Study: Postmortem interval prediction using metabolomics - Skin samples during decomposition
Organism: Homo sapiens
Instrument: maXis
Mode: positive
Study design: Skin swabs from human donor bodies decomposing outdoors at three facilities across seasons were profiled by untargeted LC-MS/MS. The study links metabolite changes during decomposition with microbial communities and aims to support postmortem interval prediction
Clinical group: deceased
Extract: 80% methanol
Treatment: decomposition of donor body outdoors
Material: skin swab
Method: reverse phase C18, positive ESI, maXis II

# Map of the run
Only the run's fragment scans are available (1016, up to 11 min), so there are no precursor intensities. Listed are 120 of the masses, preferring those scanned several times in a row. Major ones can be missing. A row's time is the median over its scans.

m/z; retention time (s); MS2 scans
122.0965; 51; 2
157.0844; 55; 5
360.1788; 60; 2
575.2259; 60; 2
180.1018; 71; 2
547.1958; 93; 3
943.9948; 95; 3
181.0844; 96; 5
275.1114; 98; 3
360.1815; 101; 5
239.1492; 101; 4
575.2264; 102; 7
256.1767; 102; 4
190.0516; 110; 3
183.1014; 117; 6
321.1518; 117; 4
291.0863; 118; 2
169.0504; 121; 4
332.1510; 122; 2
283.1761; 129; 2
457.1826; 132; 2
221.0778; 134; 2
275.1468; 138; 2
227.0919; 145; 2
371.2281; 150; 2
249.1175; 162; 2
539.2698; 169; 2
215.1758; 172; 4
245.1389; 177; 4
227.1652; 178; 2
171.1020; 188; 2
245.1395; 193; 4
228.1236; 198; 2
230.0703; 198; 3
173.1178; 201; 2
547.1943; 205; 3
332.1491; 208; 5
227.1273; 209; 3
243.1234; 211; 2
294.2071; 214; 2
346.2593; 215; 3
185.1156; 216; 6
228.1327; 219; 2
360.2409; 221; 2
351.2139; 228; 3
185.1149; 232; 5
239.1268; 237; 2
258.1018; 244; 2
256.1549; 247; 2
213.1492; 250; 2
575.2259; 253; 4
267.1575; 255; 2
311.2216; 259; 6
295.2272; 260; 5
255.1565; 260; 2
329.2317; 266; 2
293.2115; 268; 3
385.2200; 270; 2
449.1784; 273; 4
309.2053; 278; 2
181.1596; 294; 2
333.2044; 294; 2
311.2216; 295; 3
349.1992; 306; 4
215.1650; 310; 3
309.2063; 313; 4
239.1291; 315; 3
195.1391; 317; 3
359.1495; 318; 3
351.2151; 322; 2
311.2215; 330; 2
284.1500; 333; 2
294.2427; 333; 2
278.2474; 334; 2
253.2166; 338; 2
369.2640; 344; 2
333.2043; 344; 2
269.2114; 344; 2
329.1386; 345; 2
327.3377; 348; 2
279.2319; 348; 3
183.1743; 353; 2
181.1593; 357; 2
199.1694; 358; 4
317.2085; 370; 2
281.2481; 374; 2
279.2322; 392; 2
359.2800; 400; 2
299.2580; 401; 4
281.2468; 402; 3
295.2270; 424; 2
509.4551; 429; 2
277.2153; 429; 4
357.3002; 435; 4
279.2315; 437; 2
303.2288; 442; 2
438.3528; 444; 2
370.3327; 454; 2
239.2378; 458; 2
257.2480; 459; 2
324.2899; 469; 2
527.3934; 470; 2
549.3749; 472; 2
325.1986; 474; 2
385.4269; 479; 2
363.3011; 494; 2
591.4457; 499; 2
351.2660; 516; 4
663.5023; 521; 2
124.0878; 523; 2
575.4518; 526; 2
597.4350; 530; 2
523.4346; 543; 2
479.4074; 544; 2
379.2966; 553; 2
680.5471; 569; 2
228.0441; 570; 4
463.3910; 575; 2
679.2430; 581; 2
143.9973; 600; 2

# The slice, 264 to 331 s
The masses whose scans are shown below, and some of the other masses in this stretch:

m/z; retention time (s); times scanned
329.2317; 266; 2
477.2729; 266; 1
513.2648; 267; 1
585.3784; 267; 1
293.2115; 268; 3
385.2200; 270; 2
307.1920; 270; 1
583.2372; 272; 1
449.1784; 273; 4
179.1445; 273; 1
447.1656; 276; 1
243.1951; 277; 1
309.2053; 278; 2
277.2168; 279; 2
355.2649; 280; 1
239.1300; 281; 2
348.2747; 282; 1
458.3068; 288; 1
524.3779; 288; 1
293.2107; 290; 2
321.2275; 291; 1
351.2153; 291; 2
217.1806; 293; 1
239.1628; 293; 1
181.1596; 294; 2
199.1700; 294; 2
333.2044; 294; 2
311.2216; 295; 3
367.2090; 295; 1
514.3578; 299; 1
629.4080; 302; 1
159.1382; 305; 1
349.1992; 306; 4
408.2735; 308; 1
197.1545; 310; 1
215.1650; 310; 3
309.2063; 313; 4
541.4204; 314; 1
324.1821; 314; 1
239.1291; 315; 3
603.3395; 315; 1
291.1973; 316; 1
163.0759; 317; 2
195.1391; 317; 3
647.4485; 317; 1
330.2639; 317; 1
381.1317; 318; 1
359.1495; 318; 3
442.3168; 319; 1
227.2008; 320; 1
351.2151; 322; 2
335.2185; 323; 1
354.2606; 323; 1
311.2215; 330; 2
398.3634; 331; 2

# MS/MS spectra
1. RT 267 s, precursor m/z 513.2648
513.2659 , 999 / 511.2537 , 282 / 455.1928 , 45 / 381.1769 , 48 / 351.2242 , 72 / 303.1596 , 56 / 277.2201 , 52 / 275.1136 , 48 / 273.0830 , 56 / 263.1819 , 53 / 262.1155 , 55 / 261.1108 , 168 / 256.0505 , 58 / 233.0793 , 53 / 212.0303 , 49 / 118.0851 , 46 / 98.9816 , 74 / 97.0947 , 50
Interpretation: Fragments with one fitting formula: 118.0851 C5H12NO2+. No formula scored well. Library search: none.

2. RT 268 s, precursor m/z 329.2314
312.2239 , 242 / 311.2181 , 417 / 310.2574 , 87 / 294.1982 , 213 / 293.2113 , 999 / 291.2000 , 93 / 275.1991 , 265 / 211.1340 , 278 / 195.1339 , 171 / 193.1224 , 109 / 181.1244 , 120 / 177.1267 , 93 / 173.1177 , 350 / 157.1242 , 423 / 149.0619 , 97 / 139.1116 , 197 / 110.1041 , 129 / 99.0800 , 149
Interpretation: The ion is C18H33O5+.
Peaks:
  99.0800: C6H11O+
  139.1116: C9H15O+
  157.1242: C9H17O2+
  173.1177: C9H17O3+
  177.1267: C12H17O+
  181.1244: C11H17O2+
  211.1340: C12H19O3+
  275.1991: C18H27O2+ (3 H2O lost)
  293.2113: C18H29O3+ (2 H2O lost)

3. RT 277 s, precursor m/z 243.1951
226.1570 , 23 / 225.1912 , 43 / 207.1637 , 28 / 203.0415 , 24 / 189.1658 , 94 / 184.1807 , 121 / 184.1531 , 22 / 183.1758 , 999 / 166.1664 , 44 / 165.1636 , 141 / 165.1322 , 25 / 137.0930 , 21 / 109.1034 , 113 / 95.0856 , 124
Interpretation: The ion is C14H27O3+.
Peaks:
  95.0856: C7H11+
  165.1636: C12H21+ (C2H6O3 lost)
  183.1758: C12H23O+ (C2H4O2 lost)
  189.1658: C14H21+ (3 H2O lost)

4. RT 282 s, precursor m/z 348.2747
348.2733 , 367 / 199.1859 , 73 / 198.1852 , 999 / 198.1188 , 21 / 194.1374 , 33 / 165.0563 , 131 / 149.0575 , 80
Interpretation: Ion C18H38NO5+, likely [M+H]+ of C18H37NO5; structure open.
Peaks:
  198.1852: C12H24NO+
  348.2733: C18H38NO5+ precursor
Ranked candidates for C18H37NO5 [M+H]+:
  CCCCCCCCCC(=O)NCCOCCOCCOCCO (in silico) 0.23
  not listed 0.77

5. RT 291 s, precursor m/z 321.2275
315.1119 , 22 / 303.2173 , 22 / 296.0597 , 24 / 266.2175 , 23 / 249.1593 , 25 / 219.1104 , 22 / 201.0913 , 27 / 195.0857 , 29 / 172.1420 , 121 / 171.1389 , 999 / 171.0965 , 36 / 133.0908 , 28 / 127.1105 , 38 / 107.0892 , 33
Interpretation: Tentative formulas, best first: C16H33O6+ 0.67; C17H29N4O2+ 0.16. Top candidate: [M+H]+ of C16H32O6. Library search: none.

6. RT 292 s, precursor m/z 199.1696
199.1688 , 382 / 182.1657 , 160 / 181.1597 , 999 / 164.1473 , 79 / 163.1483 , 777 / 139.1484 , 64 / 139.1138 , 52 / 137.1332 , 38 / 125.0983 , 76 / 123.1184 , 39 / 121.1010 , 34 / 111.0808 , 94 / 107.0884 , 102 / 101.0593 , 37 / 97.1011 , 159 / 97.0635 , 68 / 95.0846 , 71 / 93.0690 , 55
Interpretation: The ion is C12H23O2+. Likely class: Lactones.
Peaks:
  93.0690: C7H9+
  95.0846: C7H11+
  97.0635: C6H9O+
  97.1011: C7H13+
  111.0808: C7H11O+ (C5H12O lost)
  139.1484: C10H19+ (C2H4O2 lost)
  163.1483: C12H19+ (2 H2O lost)
  181.1597: C12H21O+ (H2O lost)
  199.1688: C12H23O2+ precursor

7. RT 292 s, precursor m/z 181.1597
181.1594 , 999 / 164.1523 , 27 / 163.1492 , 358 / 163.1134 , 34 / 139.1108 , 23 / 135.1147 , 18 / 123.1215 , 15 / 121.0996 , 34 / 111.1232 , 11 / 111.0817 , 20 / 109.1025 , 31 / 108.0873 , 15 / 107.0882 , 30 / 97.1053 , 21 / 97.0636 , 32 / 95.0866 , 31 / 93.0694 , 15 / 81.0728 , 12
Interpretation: The ion is C12H21O+.
Peaks:
  93.0694: C7H9+ (C5H12O lost)
  95.0866: C7H11+ (C5H10O lost)
  97.0636: C6H9O+ (C6H12 lost)
  109.1025: C8H13+ (C4H8O lost)
  111.0817: C7H11O+ (C5H10 lost)
  121.0996: C9H13+ (C3H8O lost)
  139.1108: C9H15O+ (C3H6 lost)
  163.1492: C12H19+ (H2O lost)
  181.1594: C12H21O+ precursor

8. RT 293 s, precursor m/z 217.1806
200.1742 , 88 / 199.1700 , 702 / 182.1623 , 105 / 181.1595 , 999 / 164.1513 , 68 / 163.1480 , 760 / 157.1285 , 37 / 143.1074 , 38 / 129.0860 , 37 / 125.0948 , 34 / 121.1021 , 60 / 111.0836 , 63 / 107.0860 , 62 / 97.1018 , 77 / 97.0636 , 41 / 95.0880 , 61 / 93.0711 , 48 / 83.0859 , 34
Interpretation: Ion C12H25O3+, likely [M+H]+ of C12H24O3; structure open.
Peaks:
  93.0711: C7H9+
  97.0636: C6H9O+
  97.1018: C7H13+
  107.0860: C8H11+
  121.1021: C9H13+
  163.1480: C12H19+ (3 H2O lost)
  181.1595: C12H21O+ (2 H2O lost)
  199.1700: C12H23O2+ (H2O lost)

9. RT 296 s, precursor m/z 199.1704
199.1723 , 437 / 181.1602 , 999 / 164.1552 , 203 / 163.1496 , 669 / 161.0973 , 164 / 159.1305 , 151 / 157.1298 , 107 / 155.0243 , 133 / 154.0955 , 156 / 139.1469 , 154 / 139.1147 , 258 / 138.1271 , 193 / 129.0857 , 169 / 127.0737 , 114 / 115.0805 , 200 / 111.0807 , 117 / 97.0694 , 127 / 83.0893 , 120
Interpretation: Comes out with scan 8, and together they fit one molecule, C12H24O3, as [M+H]+ there and [M+H-H2O]+ here. Going by this scan only: [M+H]+ of C12H22O2; a weak lead is gamma-Dodecalactone, CCCCCCCCC1CCC(=O)O1 or something close to it.

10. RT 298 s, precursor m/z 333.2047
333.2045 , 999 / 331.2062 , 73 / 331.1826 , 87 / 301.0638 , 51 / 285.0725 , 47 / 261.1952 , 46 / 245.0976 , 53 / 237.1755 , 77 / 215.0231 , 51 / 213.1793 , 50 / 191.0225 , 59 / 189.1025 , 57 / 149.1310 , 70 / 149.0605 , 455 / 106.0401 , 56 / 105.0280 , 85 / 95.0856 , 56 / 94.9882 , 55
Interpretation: Ion formula probably C18H30NaO4+. This ion alone may not settle the call.

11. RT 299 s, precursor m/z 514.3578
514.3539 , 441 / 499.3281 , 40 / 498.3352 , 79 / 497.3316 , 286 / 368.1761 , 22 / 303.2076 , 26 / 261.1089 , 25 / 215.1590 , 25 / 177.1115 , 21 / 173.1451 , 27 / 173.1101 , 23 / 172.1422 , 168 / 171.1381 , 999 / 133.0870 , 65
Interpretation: Ion C24H52NO10+, likely [M+NH4]+ of C24H48O10; structure open. Likely class: Fatty Acyls.
Peaks:
  133.0870: C6H13O3+
  171.1381: C10H19O2+
  497.3316: C24H49O10+ (NH3 lost)
  514.3539: C24H52NO10+ precursor
Ranked candidates for C24H48O10 [M+NH4]+:
  CCCCCCCC(=O)OCCOCCOCCOCCOCCOCCOCCOCCO 0.42
  CCCCC(CC)C(=O)OCCOCCOCCOCCOCCOCCOCCOCCO 0.23
  not listed 0.35

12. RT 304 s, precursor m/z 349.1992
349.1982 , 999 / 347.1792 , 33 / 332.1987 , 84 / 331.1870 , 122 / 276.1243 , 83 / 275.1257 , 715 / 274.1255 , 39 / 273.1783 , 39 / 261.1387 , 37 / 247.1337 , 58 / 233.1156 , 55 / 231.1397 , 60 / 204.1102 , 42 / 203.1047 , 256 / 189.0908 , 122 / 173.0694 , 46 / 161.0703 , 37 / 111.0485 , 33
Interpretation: Ion formula probably C20H29O5+.
Peaks:
  189.0908: C12H13O2+
  203.1047: C13H15O2+
  231.1397: C15H19O2+
  233.1156: C14H17O3+
  247.1337: C15H19O3+
  275.1257: C16H19O4+ (C4H10O lost)
  331.1870: C20H27O4+ (H2O lost)
  349.1982: C20H29O5+ precursor
Ranked candidates for C20H28O5 [M+H]+:
  Rezishanone b, CC=CC=CC(O)=C1C(=O)C2(C)C(=O)C(C)(O)C1CC2OCCCC 0.10
  CC(C)=CCc1c(O)c2c(c(C(=O)C(C)C)c1O)OC(C(C)(C)O)C2 0.08
  Cc1c(C)c2c(c(CCC3CC(O)CC(=O)O3)c1O)CCC(C)(C)O2 0.07
  not listed 0.75

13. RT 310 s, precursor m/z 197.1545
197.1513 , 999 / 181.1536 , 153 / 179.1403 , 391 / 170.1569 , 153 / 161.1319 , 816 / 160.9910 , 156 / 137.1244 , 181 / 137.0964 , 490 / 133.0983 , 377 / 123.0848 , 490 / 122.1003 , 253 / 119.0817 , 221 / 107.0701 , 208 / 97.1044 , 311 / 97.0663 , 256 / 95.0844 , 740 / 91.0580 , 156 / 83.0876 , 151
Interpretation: Fragments with one fitting formula: 97.0663 C6H9O+. No formula scored well. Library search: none.

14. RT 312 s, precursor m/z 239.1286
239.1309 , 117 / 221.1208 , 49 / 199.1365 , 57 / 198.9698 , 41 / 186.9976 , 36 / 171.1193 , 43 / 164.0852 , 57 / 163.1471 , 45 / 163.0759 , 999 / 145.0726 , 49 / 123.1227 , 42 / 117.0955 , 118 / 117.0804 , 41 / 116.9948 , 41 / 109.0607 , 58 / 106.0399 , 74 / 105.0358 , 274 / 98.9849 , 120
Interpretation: Ion C13H19O4+, likely [M+H]+ of C13H18O4; structure open. Likely class: Benzene and substituted derivatives. A better scan would help confirm this.
Peaks:
  163.0759: C10H11O2+ (C3H8O2 lost)
Ranked candidates for C13H18O4 [M+H]+:
  1-(2-hydroxypropoxy)propan-2-yl benzoate, CC(O)COCC(C)OC(=O)c1ccccc1 0.17
  1-(1-hydroxypropan-2-yloxy)propan-2-yl benzoate, CC(CO)OCC(C)OC(=O)c1ccccc1 0.08
  2-(2-hydroxypropoxy)propyl benzoate, CC(O)COC(C)COC(=O)c1ccccc1 0.08
  3-(3-hydroxypropoxy)propyl benzoate, O=C(OCCCOCCCO)c1ccccc1 0.05
  2-(1-hydroxypropan-2-yloxy)propyl benzoate, CC(CO)OC(C)COC(=O)c1ccccc1 0.04
  not listed 0.58

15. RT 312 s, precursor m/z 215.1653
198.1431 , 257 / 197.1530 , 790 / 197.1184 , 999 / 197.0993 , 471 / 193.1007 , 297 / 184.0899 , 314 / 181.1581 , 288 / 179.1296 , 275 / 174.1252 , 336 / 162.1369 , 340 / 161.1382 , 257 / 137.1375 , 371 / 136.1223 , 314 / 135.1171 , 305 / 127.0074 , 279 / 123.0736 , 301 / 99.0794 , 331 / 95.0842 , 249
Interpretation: The ion is C12H23O3+. A better scan would help confirm this. Much of the strong signal is not assigned to this ion.

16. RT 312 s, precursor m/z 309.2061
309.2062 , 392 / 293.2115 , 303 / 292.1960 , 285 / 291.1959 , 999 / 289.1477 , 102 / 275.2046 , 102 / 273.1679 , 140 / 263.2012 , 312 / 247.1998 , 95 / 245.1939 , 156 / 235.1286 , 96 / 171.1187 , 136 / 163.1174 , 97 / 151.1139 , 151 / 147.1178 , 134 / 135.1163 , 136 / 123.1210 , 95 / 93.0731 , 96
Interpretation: Ion formula probably C18H29O4+.
Peaks:
  135.1163: C10H15+
  147.1178: C11H15+
  263.2012: C17H27O2+ (CH2O2 lost)
  291.1959: C18H27O3+ (H2O lost)
  309.2062: C18H29O4+ precursor

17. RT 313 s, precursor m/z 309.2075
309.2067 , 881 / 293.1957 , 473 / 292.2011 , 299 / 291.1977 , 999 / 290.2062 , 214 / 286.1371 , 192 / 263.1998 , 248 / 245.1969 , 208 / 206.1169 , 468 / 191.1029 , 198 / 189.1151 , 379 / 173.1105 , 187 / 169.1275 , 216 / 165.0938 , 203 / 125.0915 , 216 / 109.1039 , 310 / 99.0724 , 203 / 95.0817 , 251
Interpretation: Ion formula probably C18H29O4+. A better scan would help confirm this. Much of the strong signal is not assigned to this ion.

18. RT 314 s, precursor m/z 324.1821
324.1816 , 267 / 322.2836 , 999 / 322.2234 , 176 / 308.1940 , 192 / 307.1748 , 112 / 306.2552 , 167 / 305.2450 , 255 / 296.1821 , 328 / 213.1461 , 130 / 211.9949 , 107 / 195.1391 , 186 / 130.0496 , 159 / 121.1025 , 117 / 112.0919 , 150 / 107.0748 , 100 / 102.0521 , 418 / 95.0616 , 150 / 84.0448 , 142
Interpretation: Neutral losses: C5H7NO3 to 195.1391, C8H13NO5 to 121.1025. Fragments with one fitting formula: 121.1025 C9H13+, 95.0616 C5H7N2+, 84.0448 C4H6NO+. No formula scored well. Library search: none.

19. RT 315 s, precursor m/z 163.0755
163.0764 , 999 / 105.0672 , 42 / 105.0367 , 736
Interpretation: The ion is C10H11O2+. A better scan would help confirm this.

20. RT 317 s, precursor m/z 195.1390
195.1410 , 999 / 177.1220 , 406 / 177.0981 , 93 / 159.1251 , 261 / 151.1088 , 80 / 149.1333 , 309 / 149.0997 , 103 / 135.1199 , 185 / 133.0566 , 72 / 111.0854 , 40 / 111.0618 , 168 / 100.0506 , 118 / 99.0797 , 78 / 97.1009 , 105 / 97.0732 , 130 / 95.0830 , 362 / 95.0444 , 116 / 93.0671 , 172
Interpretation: Neutral losses: CH2O2 to 149.1333, C2H4O2 to 135.1199. Fragments with one fitting formula: 149.1333 C11H17+, 97.1009 C7H13+. No formula scored well. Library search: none.

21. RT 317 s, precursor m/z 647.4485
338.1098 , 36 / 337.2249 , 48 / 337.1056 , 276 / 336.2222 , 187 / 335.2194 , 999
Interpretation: The ion is C36H64NaO8+.

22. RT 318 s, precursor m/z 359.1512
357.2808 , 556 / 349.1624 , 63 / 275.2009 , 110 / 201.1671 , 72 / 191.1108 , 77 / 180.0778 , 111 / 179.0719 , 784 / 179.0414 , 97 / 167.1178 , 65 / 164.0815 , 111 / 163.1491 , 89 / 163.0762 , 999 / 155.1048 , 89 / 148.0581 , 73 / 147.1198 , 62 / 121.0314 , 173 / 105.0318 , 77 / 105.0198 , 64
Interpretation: Ion C20H23O6+, likely [M+H]+ of C20H22O6; structure open. A better scan would help confirm this.
Peaks:
  105.0198: C3H5O4+
  105.0318: C7H5O+
  163.0762: C10H11O2+
  163.1491: C12H19+
  179.0719: C10H11O3+

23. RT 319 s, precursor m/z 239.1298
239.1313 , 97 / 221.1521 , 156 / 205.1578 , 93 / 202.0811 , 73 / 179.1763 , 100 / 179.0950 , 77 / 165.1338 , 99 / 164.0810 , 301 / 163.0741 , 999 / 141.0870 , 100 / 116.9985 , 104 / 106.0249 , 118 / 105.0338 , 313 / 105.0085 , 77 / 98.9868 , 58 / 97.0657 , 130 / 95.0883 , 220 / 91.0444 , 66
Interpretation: Ion C13H19O4+, likely [M+H]+ of C13H18O4; structure open. A better scan would help confirm this.
Peaks:
  97.0657: C6H9O+
  105.0338: C7H5O+
  163.0741: C10H11O2+ (C3H8O2 lost)
Ranked candidates for C13H18O4 [M+H]+:
  1-(2-hydroxypropoxy)propan-2-yl benzoate, CC(O)COCC(C)OC(=O)c1ccccc1 0.16
  1-(1-hydroxypropan-2-yloxy)propan-2-yl benzoate, CC(CO)OCC(C)OC(=O)c1ccccc1 0.07
  2-(2-hydroxypropoxy)propyl benzoate, CC(O)COC(C)COC(=O)c1ccccc1 0.07
  3-(3-hydroxypropoxy)propyl benzoate, O=C(OCCCOCCCO)c1ccccc1 0.05
  2-(1-hydroxypropan-2-yloxy)propyl benzoate, CC(CO)OC(C)COC(=O)c1ccccc1 0.04
  not listed 0.61

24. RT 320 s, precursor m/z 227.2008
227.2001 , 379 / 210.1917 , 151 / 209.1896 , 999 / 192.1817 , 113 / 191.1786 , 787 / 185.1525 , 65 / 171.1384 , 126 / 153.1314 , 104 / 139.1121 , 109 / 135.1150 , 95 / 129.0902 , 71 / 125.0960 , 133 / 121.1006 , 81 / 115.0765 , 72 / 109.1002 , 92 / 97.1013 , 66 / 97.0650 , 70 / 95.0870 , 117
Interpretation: The ion is C14H27O2+. Likely class: Lactones.
Peaks:
  95.0870: C7H11+
  97.0650: C6H9O+
  97.1013: C7H13+
  109.1002: C8H13+
  115.0765: C6H11O2+
  121.1006: C9H13+
  125.0960: C8H13O+
  129.0902: C7H13O2+ (C7H14 lost)
  139.1121: C9H15O+ (C5H12O lost)
  171.1384: C10H19O2+ (C4H8 lost)
  185.1525: C11H21O2+ (C3H6 lost)
  191.1786: C14H23+ (2 H2O lost)
  209.1896: C14H25O+ (H2O lost)
  227.2001: C14H27O2+ precursor

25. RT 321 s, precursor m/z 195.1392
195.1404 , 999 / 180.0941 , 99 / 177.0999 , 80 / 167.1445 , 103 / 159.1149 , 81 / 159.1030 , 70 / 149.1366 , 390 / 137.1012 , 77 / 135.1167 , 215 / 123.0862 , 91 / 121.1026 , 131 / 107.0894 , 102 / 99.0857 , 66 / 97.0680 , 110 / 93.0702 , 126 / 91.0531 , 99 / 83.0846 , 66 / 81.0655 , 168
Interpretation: Ion formula probably C12H19O2+.

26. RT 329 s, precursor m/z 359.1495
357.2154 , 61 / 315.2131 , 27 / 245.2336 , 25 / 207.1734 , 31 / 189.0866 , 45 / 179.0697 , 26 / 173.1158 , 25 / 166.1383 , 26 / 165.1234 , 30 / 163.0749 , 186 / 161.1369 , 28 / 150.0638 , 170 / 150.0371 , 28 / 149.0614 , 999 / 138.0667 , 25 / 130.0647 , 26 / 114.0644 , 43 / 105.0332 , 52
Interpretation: Likely Triethylene glycol dibenzoate, O=C(OCCOCCOCCOC(=O)c1ccccc1)c1ccccc1 (C20H22O6, [M+H]+). A better scan would help confirm this.
Peaks:
  105.0332: C7H5O+ benzoyl
  149.0614: C9H9O2+ (piece *CCOC(=O)c1ccccc1)
  163.0749: C10H11O2+
Ranked candidates for C20H22O6 [M+H]+:
  Triethylene glycol dibenzoate, O=C(OCCOCCOCCOC(=O)c1ccccc1)c1ccccc1 0.77
  not listed 0.23

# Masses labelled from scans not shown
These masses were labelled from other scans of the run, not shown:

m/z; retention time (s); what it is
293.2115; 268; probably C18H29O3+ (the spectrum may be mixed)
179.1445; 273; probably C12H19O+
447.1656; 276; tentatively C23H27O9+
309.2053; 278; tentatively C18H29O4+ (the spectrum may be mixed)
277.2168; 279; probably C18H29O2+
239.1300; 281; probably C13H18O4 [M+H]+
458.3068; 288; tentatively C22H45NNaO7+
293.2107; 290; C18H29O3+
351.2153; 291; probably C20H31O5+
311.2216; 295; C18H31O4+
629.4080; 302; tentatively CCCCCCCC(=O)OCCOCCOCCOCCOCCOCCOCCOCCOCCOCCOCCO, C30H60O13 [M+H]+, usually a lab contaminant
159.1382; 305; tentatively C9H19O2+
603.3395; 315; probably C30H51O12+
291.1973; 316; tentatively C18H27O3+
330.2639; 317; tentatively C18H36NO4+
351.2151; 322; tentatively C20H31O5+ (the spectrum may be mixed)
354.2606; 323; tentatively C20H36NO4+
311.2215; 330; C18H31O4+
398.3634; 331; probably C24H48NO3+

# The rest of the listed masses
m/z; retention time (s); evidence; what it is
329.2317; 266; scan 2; C18H33O5+
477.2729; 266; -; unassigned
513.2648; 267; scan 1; unassigned
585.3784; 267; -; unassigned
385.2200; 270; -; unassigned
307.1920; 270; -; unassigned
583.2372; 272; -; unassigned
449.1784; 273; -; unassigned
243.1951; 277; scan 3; C14H27O3+
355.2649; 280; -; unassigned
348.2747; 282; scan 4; probably C18H37NO5 [M+H]+
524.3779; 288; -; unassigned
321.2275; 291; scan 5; unassigned
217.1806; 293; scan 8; probably C12H24O3 [M+H]+
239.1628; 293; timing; probably [M+Na]+ of the molecule that gives 217.1806 (C12H24O3)
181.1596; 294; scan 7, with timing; probably [M+H-H2O]+ of the molecule that gives 199.1700 (tentatively gamma-Dodecalactone or an isomer)
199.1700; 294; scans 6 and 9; tentatively gamma-Dodecalactone or an isomer, C12H22O2 [M+H]+
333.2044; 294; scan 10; tentatively C18H30NaO4+
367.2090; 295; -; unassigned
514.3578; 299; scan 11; probably C24H48O10 [M+NH4]+
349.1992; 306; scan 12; tentatively C20H29O5+
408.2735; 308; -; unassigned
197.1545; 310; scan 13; unassigned
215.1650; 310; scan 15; probably C12H23O3+ (the spectrum may be mixed)
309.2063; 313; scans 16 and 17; tentatively C18H29O4+
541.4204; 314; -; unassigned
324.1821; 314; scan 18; unassigned
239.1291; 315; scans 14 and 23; probably C13H18O4 [M+H]+
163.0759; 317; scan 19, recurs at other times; probably C10H11O2+ (perhaps background, or a peak's tail)
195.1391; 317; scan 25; tentatively C12H19O2+
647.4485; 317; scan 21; C36H64NaO8+
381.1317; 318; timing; probably [M+Na]+ of the molecule that gives 359.1495 (likely Triethylene glycol dibenzoate), usually a lab contaminant
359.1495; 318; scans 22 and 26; likely Triethylene glycol dibenzoate, C20H22O6 [M+H]+, usually a lab contaminant
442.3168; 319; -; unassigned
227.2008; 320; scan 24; C14H27O2+
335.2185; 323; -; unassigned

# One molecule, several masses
- At 293 s, 2 masses probably come from one molecule, C12H24O3: 217.1806 [M+H]+ and 239.1628 [M+Na]+.
- At 294 s, 2 masses probably come from one molecule, tentatively gamma-Dodecalactone or an isomer (C12H22O2): 199.1700 [M+H]+ and 181.1596 [M+H-H2O]+.
- At 318 s, 2 masses probably come from one molecule, likely Triethylene glycol dibenzoate (C20H22O6), usually a lab contaminant: 359.1495 [M+H]+ and 381.1317 [M+Na]+.